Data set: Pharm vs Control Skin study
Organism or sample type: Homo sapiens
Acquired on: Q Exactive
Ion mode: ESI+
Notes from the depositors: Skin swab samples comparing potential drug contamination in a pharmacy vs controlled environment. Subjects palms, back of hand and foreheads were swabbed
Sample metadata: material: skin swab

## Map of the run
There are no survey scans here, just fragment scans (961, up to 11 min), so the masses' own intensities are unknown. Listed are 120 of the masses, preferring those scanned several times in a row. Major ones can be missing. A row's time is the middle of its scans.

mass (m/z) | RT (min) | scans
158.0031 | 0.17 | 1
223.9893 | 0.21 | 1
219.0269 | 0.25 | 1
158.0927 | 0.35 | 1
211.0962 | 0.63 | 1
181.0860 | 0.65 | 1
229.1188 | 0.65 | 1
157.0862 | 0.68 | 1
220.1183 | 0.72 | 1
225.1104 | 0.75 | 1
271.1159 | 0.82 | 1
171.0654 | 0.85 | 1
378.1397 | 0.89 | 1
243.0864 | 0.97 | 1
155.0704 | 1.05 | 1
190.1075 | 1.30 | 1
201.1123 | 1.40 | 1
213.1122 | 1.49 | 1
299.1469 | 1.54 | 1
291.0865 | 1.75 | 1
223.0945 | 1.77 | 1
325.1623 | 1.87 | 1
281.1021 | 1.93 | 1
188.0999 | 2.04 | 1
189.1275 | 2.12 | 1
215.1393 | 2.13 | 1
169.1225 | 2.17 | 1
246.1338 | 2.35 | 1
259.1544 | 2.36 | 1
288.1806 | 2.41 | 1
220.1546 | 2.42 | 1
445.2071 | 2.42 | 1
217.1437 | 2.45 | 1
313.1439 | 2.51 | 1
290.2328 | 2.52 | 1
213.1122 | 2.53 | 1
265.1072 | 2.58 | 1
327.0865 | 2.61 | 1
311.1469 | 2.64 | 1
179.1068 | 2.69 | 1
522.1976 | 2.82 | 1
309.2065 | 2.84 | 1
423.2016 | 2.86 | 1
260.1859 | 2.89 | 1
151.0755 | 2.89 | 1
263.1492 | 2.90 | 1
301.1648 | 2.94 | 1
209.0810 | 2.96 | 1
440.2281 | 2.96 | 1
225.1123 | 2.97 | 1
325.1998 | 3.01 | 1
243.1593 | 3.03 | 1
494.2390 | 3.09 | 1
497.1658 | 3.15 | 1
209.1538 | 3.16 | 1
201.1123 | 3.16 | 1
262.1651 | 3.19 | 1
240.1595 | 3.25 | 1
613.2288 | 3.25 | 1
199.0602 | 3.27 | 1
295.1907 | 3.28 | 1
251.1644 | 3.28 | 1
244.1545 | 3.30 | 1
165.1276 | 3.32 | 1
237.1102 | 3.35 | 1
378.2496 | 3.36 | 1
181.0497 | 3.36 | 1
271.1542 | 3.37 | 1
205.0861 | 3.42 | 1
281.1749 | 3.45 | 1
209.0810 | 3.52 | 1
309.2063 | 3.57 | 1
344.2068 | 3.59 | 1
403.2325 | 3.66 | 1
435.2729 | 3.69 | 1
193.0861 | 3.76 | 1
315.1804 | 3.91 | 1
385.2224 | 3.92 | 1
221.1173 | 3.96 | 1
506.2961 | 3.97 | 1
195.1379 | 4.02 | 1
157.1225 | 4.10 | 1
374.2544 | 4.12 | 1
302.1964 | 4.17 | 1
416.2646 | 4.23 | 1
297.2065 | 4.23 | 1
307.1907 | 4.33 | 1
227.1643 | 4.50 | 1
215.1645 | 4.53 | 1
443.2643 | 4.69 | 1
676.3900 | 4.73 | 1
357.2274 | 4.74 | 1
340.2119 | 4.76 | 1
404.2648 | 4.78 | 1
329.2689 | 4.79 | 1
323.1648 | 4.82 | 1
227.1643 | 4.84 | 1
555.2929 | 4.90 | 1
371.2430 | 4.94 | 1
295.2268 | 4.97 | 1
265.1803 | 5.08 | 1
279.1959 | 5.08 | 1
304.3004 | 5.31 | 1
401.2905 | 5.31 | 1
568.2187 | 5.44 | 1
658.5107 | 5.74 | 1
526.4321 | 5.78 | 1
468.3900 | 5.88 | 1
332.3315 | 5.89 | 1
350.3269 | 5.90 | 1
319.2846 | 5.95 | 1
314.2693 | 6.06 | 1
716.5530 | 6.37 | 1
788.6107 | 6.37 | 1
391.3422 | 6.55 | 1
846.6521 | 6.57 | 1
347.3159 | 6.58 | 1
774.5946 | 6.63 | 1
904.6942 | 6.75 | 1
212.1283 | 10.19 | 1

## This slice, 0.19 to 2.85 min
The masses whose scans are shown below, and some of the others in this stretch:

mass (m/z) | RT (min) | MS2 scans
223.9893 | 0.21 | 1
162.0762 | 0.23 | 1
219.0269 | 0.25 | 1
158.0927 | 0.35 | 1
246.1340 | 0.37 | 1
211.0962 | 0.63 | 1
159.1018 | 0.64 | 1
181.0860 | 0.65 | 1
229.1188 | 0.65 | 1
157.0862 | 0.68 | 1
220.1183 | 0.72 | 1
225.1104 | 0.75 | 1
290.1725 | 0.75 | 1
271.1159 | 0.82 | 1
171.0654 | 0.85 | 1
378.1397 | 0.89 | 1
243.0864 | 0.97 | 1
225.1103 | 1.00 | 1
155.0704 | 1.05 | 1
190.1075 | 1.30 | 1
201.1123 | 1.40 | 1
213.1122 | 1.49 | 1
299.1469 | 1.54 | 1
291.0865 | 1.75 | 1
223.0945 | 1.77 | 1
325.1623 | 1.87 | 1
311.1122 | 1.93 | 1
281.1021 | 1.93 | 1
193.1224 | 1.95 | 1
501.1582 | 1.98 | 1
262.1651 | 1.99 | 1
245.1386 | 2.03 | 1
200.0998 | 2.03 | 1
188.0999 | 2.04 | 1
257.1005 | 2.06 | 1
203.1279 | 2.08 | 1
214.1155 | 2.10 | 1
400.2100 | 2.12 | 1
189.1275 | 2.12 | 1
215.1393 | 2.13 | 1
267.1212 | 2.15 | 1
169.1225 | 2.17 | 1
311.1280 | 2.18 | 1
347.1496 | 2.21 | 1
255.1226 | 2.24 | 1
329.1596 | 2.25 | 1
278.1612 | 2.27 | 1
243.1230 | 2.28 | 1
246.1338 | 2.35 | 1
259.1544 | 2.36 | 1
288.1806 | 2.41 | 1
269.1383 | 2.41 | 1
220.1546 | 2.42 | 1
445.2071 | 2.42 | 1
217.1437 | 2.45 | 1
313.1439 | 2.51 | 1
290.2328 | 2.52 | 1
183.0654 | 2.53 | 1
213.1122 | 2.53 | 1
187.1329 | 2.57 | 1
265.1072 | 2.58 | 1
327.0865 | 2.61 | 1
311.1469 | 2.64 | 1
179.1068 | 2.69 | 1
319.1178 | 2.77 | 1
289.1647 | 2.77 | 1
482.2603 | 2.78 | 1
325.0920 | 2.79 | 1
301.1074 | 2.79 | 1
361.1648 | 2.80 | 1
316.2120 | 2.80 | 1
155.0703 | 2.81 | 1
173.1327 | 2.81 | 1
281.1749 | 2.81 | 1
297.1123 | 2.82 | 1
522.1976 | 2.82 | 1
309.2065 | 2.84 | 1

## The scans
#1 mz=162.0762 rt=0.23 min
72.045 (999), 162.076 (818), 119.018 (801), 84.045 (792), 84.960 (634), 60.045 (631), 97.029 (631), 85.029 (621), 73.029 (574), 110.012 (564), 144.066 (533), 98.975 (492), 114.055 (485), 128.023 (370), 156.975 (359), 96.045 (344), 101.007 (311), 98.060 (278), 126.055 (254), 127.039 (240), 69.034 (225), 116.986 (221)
The ion is C6H12NO4+.
Peak formulas, by exact mass:
162.076 precursor
144.066 C6H10NO3+ loss of H2O
127.039 C6H7O3+ loss of H2O + NH3
126.055 C6H8NO2+ loss of 2 H2O
114.055 C5H8NO2+ loss of CH4O2
98.060 C5H8NO+ loss of CH2O2 + H2O
97.029 C5H5O2+
96.045 C5H6NO+
85.029 C4H5O2+ loss of C2H7NO2
84.045 C4H6NO+ loss of C2H6O3
73.029 C3H5O2+ loss of C3H7NO2
72.045 C3H6NO+ loss of C3H6O3
69.034 C4H5O+ loss of C2H7NO3
60.045 C2H6NO+

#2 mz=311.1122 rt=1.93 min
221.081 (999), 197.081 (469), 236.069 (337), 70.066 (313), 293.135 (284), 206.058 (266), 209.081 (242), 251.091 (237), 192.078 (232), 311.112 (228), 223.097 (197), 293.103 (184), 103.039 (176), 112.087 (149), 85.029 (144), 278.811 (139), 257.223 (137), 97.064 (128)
Precursor loses H2O to 293.103, C2H4O2 to 251.091. Low-mass fragments fit 112.087 C5H10N3+, 103.039 C4H7O3+, 85.029 C4H5O2+, 70.066 C4H8N+. Possible markers: 70.066 (proline immonium). No formula scored well. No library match.

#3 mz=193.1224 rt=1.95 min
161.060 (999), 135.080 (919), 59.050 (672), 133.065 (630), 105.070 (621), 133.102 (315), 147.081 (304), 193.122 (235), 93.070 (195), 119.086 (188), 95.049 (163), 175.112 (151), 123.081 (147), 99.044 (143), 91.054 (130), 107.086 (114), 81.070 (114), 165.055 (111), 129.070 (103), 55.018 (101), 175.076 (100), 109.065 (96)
The ion is C12H17O2+.
Peak formulas, by exact mass:
193.122 precursor
175.112 C12H15O+ loss of H2O
147.081 C10H11O+ loss of C2H6O
135.080 C9H11O+ loss of C3H6O
133.102 C10H13+ loss of C2H4O2
133.065 C9H9O+ loss of C3H8O
129.070 C10H9+
119.086 C9H11+ loss of C3H6O2
109.065 C7H9O+ loss of C5H8O
107.086 C8H11+ loss of C4H6O2
105.070 C8H9+ loss of C4H8O2
99.044 C5H7O2+ loss of C7H10
95.049 C6H7O+ loss of C6H10O
93.070 C7H9+
91.054 C7H7+
81.070 C6H9+
59.050 C3H7O+
55.018 C3H3O+

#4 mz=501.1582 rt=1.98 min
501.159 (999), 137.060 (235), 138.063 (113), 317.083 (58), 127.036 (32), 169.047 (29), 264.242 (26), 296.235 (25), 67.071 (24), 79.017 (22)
Likely formula C20H30O13 ([M+Na]+, ion C20H30NaO13+). A better scan would help confirm this.
Peak formulas, by exact mass:
501.159 precursor
169.047 C6H10NaO4+
137.060 C8H9O2+
127.036 C4H8NaO3+
79.017 C5H3O+

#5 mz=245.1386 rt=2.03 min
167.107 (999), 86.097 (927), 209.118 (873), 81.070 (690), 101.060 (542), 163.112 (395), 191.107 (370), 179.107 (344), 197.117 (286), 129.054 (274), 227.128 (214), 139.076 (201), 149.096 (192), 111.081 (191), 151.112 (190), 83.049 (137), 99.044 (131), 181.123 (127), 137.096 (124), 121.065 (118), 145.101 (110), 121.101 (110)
Precursor loses H2O to 227.128, 2 H2O to 209.118, 3 H2O to 191.107, CH2O2 + H2O to 181.123. Low-mass fragments fit 167.107 C10H15O2+, 151.112 C10H15O+, 139.076 C8H11O2+, 137.096 C9H13O+, 129.054 C6H9O3+, 121.101 C9H13+, 111.081 C7H11O+, 101.060 C5H9O2+, 99.044 C5H7O2+, 86.097 C5H12N+, 83.049 C5H7O+, 81.070 C6H9+. Possible markers: 86.097 (leucine or isoleucine immonium). No formula scored well. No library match.

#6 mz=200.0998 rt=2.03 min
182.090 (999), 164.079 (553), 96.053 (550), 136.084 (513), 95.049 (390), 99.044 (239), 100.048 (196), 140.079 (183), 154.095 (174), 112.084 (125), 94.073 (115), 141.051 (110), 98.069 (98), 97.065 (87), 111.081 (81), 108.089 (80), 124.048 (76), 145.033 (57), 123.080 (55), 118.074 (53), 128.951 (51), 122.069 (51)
Ion formula probably C10H15O4+. The selected precursor is its M+1 isotope peak.

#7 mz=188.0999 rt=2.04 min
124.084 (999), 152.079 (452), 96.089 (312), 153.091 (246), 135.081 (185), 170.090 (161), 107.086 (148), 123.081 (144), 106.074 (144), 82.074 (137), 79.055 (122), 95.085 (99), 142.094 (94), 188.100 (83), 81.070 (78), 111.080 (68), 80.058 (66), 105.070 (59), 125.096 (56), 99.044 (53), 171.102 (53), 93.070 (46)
The ion is C9H15O4+. The selected precursor is its M+1 isotope peak.

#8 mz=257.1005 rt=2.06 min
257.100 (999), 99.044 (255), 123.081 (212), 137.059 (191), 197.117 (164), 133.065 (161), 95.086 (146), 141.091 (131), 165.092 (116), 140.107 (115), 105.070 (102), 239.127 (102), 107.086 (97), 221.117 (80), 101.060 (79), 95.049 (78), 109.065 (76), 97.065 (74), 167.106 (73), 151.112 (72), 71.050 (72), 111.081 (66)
Low-mass fragments fit 151.112 C10H15O+, 141.091 C8H13O2+, 111.081 C7H11O+, 109.065 C7H9O+, 107.086 C8H11+, 105.070 C8H9+, 101.060 C5H9O2+, 99.044 C5H7O2+, 97.065 C6H9O+, 95.086 C7H11+, 95.049 C6H7O+, 71.050 C4H7O+. No formula scored well. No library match.

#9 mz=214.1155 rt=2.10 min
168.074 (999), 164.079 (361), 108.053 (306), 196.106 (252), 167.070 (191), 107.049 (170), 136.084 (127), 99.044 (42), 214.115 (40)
The ion is C11H17O4+. The selected precursor is its M+1 isotope peak.

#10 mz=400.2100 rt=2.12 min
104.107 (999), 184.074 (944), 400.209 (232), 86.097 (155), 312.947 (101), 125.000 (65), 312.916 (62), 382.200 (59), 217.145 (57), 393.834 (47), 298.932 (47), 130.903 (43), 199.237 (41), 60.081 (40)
Tentatively the lipid LPC 8:0;O (C16H34NO8P, [M+H]+).
Peak formulas, by exact mass:
400.209 precursor
382.200 C16H33NO7P+ loss of H2O
184.074 C5H15NO4P+
125.000 C2H6O4P+
104.107 C5H14NO+
86.097 C5H12N+
60.081 C3H10N+

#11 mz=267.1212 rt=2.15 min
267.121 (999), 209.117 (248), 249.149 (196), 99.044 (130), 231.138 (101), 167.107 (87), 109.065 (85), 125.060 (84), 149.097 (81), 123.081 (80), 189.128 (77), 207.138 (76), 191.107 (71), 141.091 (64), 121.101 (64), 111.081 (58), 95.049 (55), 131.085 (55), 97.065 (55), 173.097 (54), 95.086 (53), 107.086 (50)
Likely formula C12H20O5 ([M+Na]+, ion C12H20NaO5+).
Peak formulas, by exact mass:
267.121 precursor
209.117 C12H17O3+
191.107 C12H15O2+
173.097 C12H13O+
167.107 C10H15O2+
149.097 C10H13O+
141.091 C8H13O2+
131.085 C10H11+
125.060 C7H9O2+
121.101 C9H13+
111.081 C7H11O+
109.065 C7H9O+
107.086 C8H11+
99.044 C5H7O2+
97.065 C6H9O+
95.086 C7H11+
95.049 C6H7O+

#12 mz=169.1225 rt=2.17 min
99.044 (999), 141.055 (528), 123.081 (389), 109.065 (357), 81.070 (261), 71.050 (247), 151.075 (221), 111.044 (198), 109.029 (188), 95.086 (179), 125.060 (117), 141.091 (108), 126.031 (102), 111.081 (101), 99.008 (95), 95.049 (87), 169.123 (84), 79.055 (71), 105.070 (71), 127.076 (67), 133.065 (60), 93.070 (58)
Likely formula C10H16O2 ([M+H]+, ion C10H17O2+).
Peak formulas, by exact mass:
169.123 precursor
141.091 C8H13O2+ loss of C2H4
127.076 C7H11O2+ loss of C3H6
125.060 C7H9O2+ loss of C3H8
111.081 C7H11O+ loss of C3H6O
111.044 C6H7O2+ loss of C4H10
109.065 C7H9O+ loss of C3H8O
105.070 C8H9+
99.044 C5H7O2+ loss of C5H10
95.086 C7H11+ loss of C3H6O2
95.049 C6H7O+ loss of C4H10O
93.070 C7H9+ loss of C3H8O2
81.070 C6H9+ loss of C4H8O2
79.055 C6H7+ loss of C4H10O2
71.050 C4H7O+ loss of C6H10O

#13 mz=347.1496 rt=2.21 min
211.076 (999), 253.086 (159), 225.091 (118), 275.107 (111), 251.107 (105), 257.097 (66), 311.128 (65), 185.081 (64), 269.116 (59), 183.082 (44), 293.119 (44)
[M+H]+ of C19H22O6; a weak lead is Oc1ccc2cc1-c1cc(ccc1O)CC(O)C(O)CC(O)C(O)C2 or something close to it.
Candidates for C19H22O6 [M+H]+, with the chance of each:
Oc1ccc2cc1-c1cc(ccc1O)CC(O)C(O)CC(O)C(O)C2, p=0.35
Oc1ccc2cc1-c1cc(ccc1O)CC(O)C(O)C(O)CC(O)C2, p=0.11
something else, p=0.54
Peak formulas, by exact mass:
311.128 C19H19O4+ loss of 2 H2O
275.107 C19H15O2+
257.097 C19H13O+
253.086 C16H13O3+
251.107 C17H15O2+
225.091 C15H13O2+
211.076 C14H11O2+
185.081 C9H13O4+
183.082 C13H11O+

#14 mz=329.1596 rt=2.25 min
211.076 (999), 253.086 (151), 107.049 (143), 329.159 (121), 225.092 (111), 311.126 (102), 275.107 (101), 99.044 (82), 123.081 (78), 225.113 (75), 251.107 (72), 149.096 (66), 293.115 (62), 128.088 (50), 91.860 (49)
Ion formula probably C16H25O7+. Another ion of the same compound would help confirm this.
Peak formulas, by exact mass:
329.159 precursor
225.113 C12H17O4+
225.092 C15H13O2+
211.076 C14H11O2+
149.096 C10H13O+
107.049 C7H7O+
99.044 C5H7O2+

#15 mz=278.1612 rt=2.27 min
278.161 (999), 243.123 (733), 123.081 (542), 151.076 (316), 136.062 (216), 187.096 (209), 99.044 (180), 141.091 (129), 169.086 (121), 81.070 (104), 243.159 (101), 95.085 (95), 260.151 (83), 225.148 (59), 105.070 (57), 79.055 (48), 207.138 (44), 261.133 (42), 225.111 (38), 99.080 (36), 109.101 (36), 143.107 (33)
Precursor loses H2O to 260.151, H2O + NH3 to 243.123. Low-mass fragments fit 141.091 C8H13O2+, 136.062 C5H6N5+, 105.070 C8H9+, 99.044 C5H7O2+, 95.085 C7H11+, 81.070 C6H9+, 79.055 C6H7+. Possible markers: 136.062 (protonated adenine). No formula scored well. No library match.

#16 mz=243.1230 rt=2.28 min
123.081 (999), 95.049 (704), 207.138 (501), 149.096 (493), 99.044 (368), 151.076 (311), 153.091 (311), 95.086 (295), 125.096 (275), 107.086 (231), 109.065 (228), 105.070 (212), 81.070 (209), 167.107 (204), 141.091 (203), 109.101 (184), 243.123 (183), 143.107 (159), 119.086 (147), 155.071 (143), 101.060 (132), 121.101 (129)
Likely formula C12H18O5 ([M+H]+, ion C12H19O5+).
Peak formulas, by exact mass:
243.123 precursor
167.107 C10H15O2+ loss of C2H4O3
155.071 C8H11O3+ loss of C4H8O2
153.091 C9H13O2+ loss of C3H6O3
151.076 C9H11O2+ loss of C3H8O3
149.096 C10H13O+ loss of C2H6O4
143.107 C8H15O2+
141.091 C8H13O2+
125.096 C8H13O+
121.101 C9H13+
119.086 C9H11+
109.101 C8H13+
109.065 C7H9O+
107.086 C8H11+
105.070 C8H9+
101.060 C5H9O2+
99.044 C5H7O2+
95.086 C7H11+
95.049 C6H7O+
81.070 C6H9+

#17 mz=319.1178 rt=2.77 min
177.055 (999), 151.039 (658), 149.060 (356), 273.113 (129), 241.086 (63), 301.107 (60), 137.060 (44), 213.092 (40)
Likely formula C17H18O6 ([M+H]+, ion C17H19O6+).
Candidates for C17H18O6 [M+H]+, with the chance of each:
COc1cc(C(=O)C(CO)c2ccc(O)c(OC)c2)ccc1O, p=0.41
Erone, COc1cc(C(=O)C(CO)Oc2ccccc2OC)ccc1O, p=0.18
COc1ccc(C(=O)C(O)Cc2ccc(O)c(OC)c2)c(O)c1, p=0.07
COc1ccc(O)c(C(=O)C(CO)c2ccc(OC)c(O)c2)c1, p=0.04
something else, p=0.30
Peak formulas, by exact mass:
301.107 C17H17O5+ loss of H2O
273.113 C16H17O4+ loss of CH2O2
241.086 C15H13O3+ loss of C2H6O3
213.092 C14H13O2+
177.055 C10H9O3+
151.039 C8H7O3+
149.060 C9H9O2+
137.060 C8H9O2+

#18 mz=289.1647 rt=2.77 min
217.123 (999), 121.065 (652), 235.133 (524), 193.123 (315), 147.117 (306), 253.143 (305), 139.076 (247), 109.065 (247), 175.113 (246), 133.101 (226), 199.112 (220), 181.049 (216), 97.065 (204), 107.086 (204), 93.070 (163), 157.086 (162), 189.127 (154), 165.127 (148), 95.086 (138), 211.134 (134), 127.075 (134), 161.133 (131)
Likely formula C14H24O6 ([M+H]+, ion C14H25O6+).
Candidates for C14H24O6 [M+H]+, with the chance of each:
3,10-dihydroxy-4,9-dimethyldodec-6-enedioic acid, CC(CC=CCC(C)C(O)CC(=O)O)C(O)CC(=O)O, p=0.30
something else, p=0.70
Peak formulas, by exact mass:
235.133 C14H19O3+ loss of 3 H2O
217.123 C14H17O2+
211.134 C12H19O3+ loss of C2H6O3
199.112 C14H15O+
193.123 C12H17O2+
189.127 C13H17O+
175.113 C12H15O+
165.127 C11H17O+
161.133 C12H17+
157.086 C8H13O3+
147.117 C11H15+
139.076 C8H11O2+
133.101 C10H13+
127.075 C7H11O2+
121.065 C8H9O+
109.065 C7H9O+
107.086 C8H11+
97.065 C6H9O+
95.086 C7H11+
93.070 C7H9+

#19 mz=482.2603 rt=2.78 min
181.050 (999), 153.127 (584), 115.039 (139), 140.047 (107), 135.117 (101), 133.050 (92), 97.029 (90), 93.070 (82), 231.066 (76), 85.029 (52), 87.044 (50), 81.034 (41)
Likely formula C21H36O11 ([M+NH4]+, ion C21H40NO11+).
Peak formulas, by exact mass:
231.066 C13H11O4+
181.050 C9H9O4+
153.127 C10H17O+
140.047 C7H8O3+•
135.117 C10H15+
133.050 C5H9O4+
115.039 C5H7O3+
97.029 C5H5O2+
93.070 C7H9+
87.044 C4H7O2+
85.029 C4H5O2+
81.034 C5H5O+

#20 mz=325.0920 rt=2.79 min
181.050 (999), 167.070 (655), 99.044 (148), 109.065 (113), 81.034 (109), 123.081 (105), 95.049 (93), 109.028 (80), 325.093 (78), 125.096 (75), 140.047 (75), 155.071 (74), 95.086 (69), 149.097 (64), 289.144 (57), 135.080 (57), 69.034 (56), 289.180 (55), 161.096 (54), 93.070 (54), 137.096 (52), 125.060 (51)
The ion is C15H17O8+.
Candidates for C15H20O10 [M+H-2H2O]+, with the chance of each:
COc1cc(C(=O)OCC2OC(O)C(O)C(O)C2O)cc(OC)c1O, p=0.11
Benzoic acid + 1O, 2MeO, O-Hex, COc1cc(C(=O)OC2OC(CO)C(O)C(O)C2O)cc(OC)c1O, p=0.04
something else, p=0.85
Peak formulas, by exact mass:
325.093 precursor
181.050 C9H9O4+
167.070 C9H11O3+
161.096 C11H13O+
155.071 C8H11O3+
149.097 C10H13O+
137.096 C9H13O+
135.080 C9H11O+
125.096 C8H13O+
125.060 C7H9O2+
109.065 C7H9O+
109.028 C6H5O2+
99.044 C5H7O2+
95.086 C7H11+
95.049 C6H7O+
93.070 C7H9+
81.034 C5H5O+
69.034 C4H5O+

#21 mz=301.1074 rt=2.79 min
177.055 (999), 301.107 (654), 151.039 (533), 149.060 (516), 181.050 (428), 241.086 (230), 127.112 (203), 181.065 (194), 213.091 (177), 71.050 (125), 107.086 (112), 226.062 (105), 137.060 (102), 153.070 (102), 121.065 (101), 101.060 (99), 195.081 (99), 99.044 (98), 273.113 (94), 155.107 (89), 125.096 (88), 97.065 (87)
Appears at about the same time as scan 17, and together they fit one molecule, C17H18O6, as [M+H]+ there and [M+H-H2O]+ here. That would make the ion C17H17O5+.
Peak formulas, by exact mass:
301.107 precursor
273.113 C16H17O4+ loss of CO
241.086 C15H13O3+ loss of C2H4O2
226.062 C14H10O3+•
213.091 C14H13O2+ loss of C3H4O3
195.081 C14H11O+
181.065 C13H9O+
181.050 C9H9O4+
177.055 C10H9O3+
153.070 C12H9+
151.039 C8H7O3+
149.060 C9H9O2+
137.060 C8H9O2+
121.065 C8H9O+
107.086 C8H11+
101.060 C5H9O2+
99.044 C5H7O2+
97.065 C6H9O+
71.050 C4H7O+

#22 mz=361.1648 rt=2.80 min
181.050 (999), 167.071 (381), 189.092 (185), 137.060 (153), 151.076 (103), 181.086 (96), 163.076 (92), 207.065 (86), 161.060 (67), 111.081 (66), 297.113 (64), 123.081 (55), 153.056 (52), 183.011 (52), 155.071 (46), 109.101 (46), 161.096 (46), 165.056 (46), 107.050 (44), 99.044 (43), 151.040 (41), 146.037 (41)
Likely formula C20H24O6 ([M+H]+, ion C20H25O6+).
Peak formulas, by exact mass:
297.113 C18H17O4+
207.065 C11H11O4+
189.092 C12H13O2+
181.086 C10H13O3+
181.050 C9H9O4+
167.071 C9H11O3+
163.076 C10H11O2+
161.096 C11H13O+
161.060 C10H9O2+
155.071 C8H11O3+
153.056 C8H9O3+
151.076 C9H11O2+
151.040 C8H7O3+
137.060 C8H9O2+
111.081 C7H11O+
109.101 C8H13+
107.050 C7H7O+
99.044 C5H7O2+

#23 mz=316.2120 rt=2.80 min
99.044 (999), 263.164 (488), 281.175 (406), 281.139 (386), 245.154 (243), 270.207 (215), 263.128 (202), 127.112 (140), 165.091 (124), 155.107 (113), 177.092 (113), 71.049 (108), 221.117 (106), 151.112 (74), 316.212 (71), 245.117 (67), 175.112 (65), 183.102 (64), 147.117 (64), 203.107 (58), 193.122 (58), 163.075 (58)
The ion is C16H30NO5+.
Peak formulas, by exact mass:
316.212 precursor
281.175 C16H25O4+ loss of H2O + NH3
270.207 C15H28NO3+ loss of CH2O2
263.164 C16H23O3+ loss of 2 H2O + NH3
245.154 C16H21O2+
221.117 C13H17O3+
203.107 C13H15O2+
183.102 C10H15O3+
165.091 C10H13O2+
163.075 C10H11O2+
155.107 C9H15O2+
151.112 C10H15O+
147.117 C11H15+
127.112 C8H15O+
99.044 C5H7O2+
71.049 C4H7O+

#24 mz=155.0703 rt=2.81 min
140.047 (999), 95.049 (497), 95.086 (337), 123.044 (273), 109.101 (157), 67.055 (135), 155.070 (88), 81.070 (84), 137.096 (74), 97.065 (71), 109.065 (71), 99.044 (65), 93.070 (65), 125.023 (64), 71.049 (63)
The ion is C8H11O3+. May be an in-source fragment.
Peak formulas, by exact mass:
155.070 precursor
140.047 C7H8O3+•
125.023 C6H5O3+ loss of C2H6
123.044 C7H7O2+ loss of CH4O
109.065 C7H9O+ loss of CH2O2
99.044 C5H7O2+ loss of C3H4O
97.065 C6H9O+ loss of C2H2O2
95.049 C6H7O+ loss of C2H4O2
93.070 C7H9+ loss of CH2O3
81.070 C6H9+ loss of C2H2O3
71.049 C4H7O+ loss of C4H4O2
67.055 C5H7+ loss of C3H4O3

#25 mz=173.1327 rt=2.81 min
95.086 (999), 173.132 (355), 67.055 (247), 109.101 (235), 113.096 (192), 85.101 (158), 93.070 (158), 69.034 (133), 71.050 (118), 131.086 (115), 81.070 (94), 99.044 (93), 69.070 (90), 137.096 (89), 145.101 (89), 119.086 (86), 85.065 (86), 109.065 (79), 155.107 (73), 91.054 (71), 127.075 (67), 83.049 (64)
The ion is C13H17+.
Peak formulas, by exact mass:
173.132 precursor
145.101 C11H13+ loss of C2H4
131.086 C10H11+ loss of C3H6
119.086 C9H11+ loss of C4H6
109.101 C8H13+ loss of C5H4
95.086 C7H11+ loss of C6H6
93.070 C7H9+ loss of C6H8
91.054 C7H7+ loss of C6H10
85.101 C6H13+ loss of C7H4
81.070 C6H9+ loss of C7H8
69.070 C5H9+
67.055 C5H7+

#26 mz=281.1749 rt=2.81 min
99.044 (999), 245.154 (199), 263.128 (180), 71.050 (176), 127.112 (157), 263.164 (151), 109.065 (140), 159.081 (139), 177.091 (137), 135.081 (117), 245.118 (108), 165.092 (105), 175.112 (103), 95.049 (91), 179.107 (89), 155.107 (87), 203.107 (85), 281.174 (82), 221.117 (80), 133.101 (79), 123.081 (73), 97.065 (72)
The ion is C16H25O4+.
Peak formulas, by exact mass:
281.174 precursor
263.164 C16H23O3+ loss of H2O
245.154 C16H21O2+ loss of 2 H2O
221.117 C13H17O3+ loss of C3H8O
203.107 C13H15O2+
179.107 C11H15O2+
177.091 C11H13O2+
175.112 C12H15O+
165.092 C10H13O2+
155.107 C9H15O2+
135.081 C9H11O+
133.101 C10H13+
127.112 C8H15O+
109.065 C7H9O+
99.044 C5H7O2+
97.065 C6H9O+
95.049 C6H7O+
71.050 C4H7O+

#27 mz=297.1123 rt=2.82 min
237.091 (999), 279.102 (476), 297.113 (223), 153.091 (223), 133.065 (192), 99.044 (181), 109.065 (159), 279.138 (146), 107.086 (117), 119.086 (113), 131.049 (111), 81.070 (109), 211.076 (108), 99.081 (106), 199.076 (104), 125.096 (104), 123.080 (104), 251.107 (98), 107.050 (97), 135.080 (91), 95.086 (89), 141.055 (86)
The ion is C18H17O4+. May be an in-source fragment.
Peak formulas, by exact mass:
297.113 precursor
279.102 C18H15O3+ loss of H2O
251.107 C17H15O2+ loss of CH2O2
237.091 C16H13O2+ loss of C2H4O2
211.076 C14H11O2+ loss of C4H6O2
199.076 C13H11O2+ loss of C5H6O2
141.055 C7H9O3+
135.080 C9H11O+
133.065 C9H9O+
131.049 C9H7O+
119.086 C9H11+
109.065 C7H9O+
107.086 C8H11+
107.050 C7H7O+
99.081 C6H11O+
99.044 C5H7O2+
95.086 C7H11+
81.070 C6H9+

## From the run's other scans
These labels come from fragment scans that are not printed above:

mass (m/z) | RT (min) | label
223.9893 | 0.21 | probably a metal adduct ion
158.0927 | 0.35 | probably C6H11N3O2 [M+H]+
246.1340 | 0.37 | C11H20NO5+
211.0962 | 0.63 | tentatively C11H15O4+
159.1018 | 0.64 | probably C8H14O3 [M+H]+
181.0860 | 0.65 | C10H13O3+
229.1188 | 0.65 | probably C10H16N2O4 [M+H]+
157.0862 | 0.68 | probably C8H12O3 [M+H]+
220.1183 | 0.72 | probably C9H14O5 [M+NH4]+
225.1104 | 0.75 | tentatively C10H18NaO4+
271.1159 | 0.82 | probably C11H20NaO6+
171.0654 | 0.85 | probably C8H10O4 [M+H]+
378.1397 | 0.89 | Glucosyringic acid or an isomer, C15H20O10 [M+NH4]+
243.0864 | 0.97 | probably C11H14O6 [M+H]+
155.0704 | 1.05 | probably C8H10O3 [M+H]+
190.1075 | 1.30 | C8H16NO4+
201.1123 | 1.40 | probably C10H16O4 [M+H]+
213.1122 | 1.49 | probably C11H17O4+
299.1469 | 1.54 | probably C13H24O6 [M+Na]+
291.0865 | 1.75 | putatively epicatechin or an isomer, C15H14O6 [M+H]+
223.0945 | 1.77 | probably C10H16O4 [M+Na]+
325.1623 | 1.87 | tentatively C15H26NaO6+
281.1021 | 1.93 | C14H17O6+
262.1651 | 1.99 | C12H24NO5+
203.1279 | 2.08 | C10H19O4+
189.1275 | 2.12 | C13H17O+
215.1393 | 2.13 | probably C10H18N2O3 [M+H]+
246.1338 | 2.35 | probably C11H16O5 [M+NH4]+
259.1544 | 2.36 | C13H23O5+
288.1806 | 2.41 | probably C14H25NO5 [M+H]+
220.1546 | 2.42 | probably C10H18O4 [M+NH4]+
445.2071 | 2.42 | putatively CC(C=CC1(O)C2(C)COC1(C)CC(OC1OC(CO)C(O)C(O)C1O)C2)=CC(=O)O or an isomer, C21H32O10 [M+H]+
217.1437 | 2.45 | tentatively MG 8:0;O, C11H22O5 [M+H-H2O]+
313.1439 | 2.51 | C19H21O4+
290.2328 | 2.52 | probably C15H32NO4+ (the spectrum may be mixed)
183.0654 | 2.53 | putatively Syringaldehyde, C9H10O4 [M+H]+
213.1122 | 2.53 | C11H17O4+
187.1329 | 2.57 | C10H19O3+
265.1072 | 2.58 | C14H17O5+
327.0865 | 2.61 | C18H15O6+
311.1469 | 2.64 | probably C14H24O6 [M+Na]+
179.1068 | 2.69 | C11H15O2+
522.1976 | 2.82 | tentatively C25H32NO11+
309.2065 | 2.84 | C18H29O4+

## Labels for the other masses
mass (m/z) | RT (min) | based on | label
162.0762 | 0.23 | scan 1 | C6H12NO4+
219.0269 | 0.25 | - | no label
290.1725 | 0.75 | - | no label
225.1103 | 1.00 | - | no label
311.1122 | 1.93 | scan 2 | no label
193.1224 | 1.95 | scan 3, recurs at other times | C12H17O2+ (perhaps background, or a peak's tail)
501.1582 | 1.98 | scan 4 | probably C20H30O13 [M+Na]+
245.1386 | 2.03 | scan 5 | no label
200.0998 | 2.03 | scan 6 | perhaps an isotope peak of C10H15O4+
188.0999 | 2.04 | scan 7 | perhaps an isotope peak of C9H15O4+
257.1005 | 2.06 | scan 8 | no label
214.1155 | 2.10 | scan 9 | perhaps an isotope peak of C11H17O4+
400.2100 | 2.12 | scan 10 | tentatively LPC 8:0;O, C16H34NO8P [M+H]+
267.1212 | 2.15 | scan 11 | probably C12H20O5 [M+Na]+
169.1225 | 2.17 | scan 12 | probably C10H16O2 [M+H]+
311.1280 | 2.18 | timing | probably [M+H-2H2O]+ of the molecule that gives 347.1496 (tentatively Oc1ccc2cc1-c1cc(ccc1O)CC(O)C(O)CC(O)C(O)C2 or an isomer)
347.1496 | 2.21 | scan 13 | tentatively Oc1ccc2cc1-c1cc(ccc1O)CC(O)C(O)CC(O)C(O)C2 or an isomer, C19H22O6 [M+H]+
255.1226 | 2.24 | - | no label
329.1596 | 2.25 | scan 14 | tentatively C16H25O7+
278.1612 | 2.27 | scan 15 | no label
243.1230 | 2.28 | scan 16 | probably C12H18O5 [M+H]+
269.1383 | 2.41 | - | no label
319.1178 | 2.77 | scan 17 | probably C17H18O6 [M+H]+
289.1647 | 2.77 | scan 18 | probably C14H24O6 [M+H]+
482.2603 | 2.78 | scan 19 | probably C21H36O11 [M+NH4]+
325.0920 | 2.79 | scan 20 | C15H17O8+
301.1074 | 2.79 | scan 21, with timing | probably [M+H-H2O]+ of the molecule that gives 319.1178 (C17H18O6)
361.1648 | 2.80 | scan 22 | probably C20H24O6 [M+H]+
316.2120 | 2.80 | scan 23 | C16H30NO5+
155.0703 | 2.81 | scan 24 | C8H11O3+
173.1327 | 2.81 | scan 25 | C13H17+
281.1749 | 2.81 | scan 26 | C16H25O4+
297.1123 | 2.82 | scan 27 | C18H17O4+

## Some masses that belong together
- At 2.21 min, 2 masses probably come from one molecule, tentatively Oc1ccc2cc1-c1cc(ccc1O)CC(O)C(O)CC(O)C(O)C2 or an isomer (C19H22O6): 347.1496 [M+H]+ and 311.1280 [M+H-2H2O]+.
- At 2.77 min, 2 masses probably come from one molecule, C17H18O6: 319.1178 [M+H]+ and 301.1074 [M+H-H2O]+.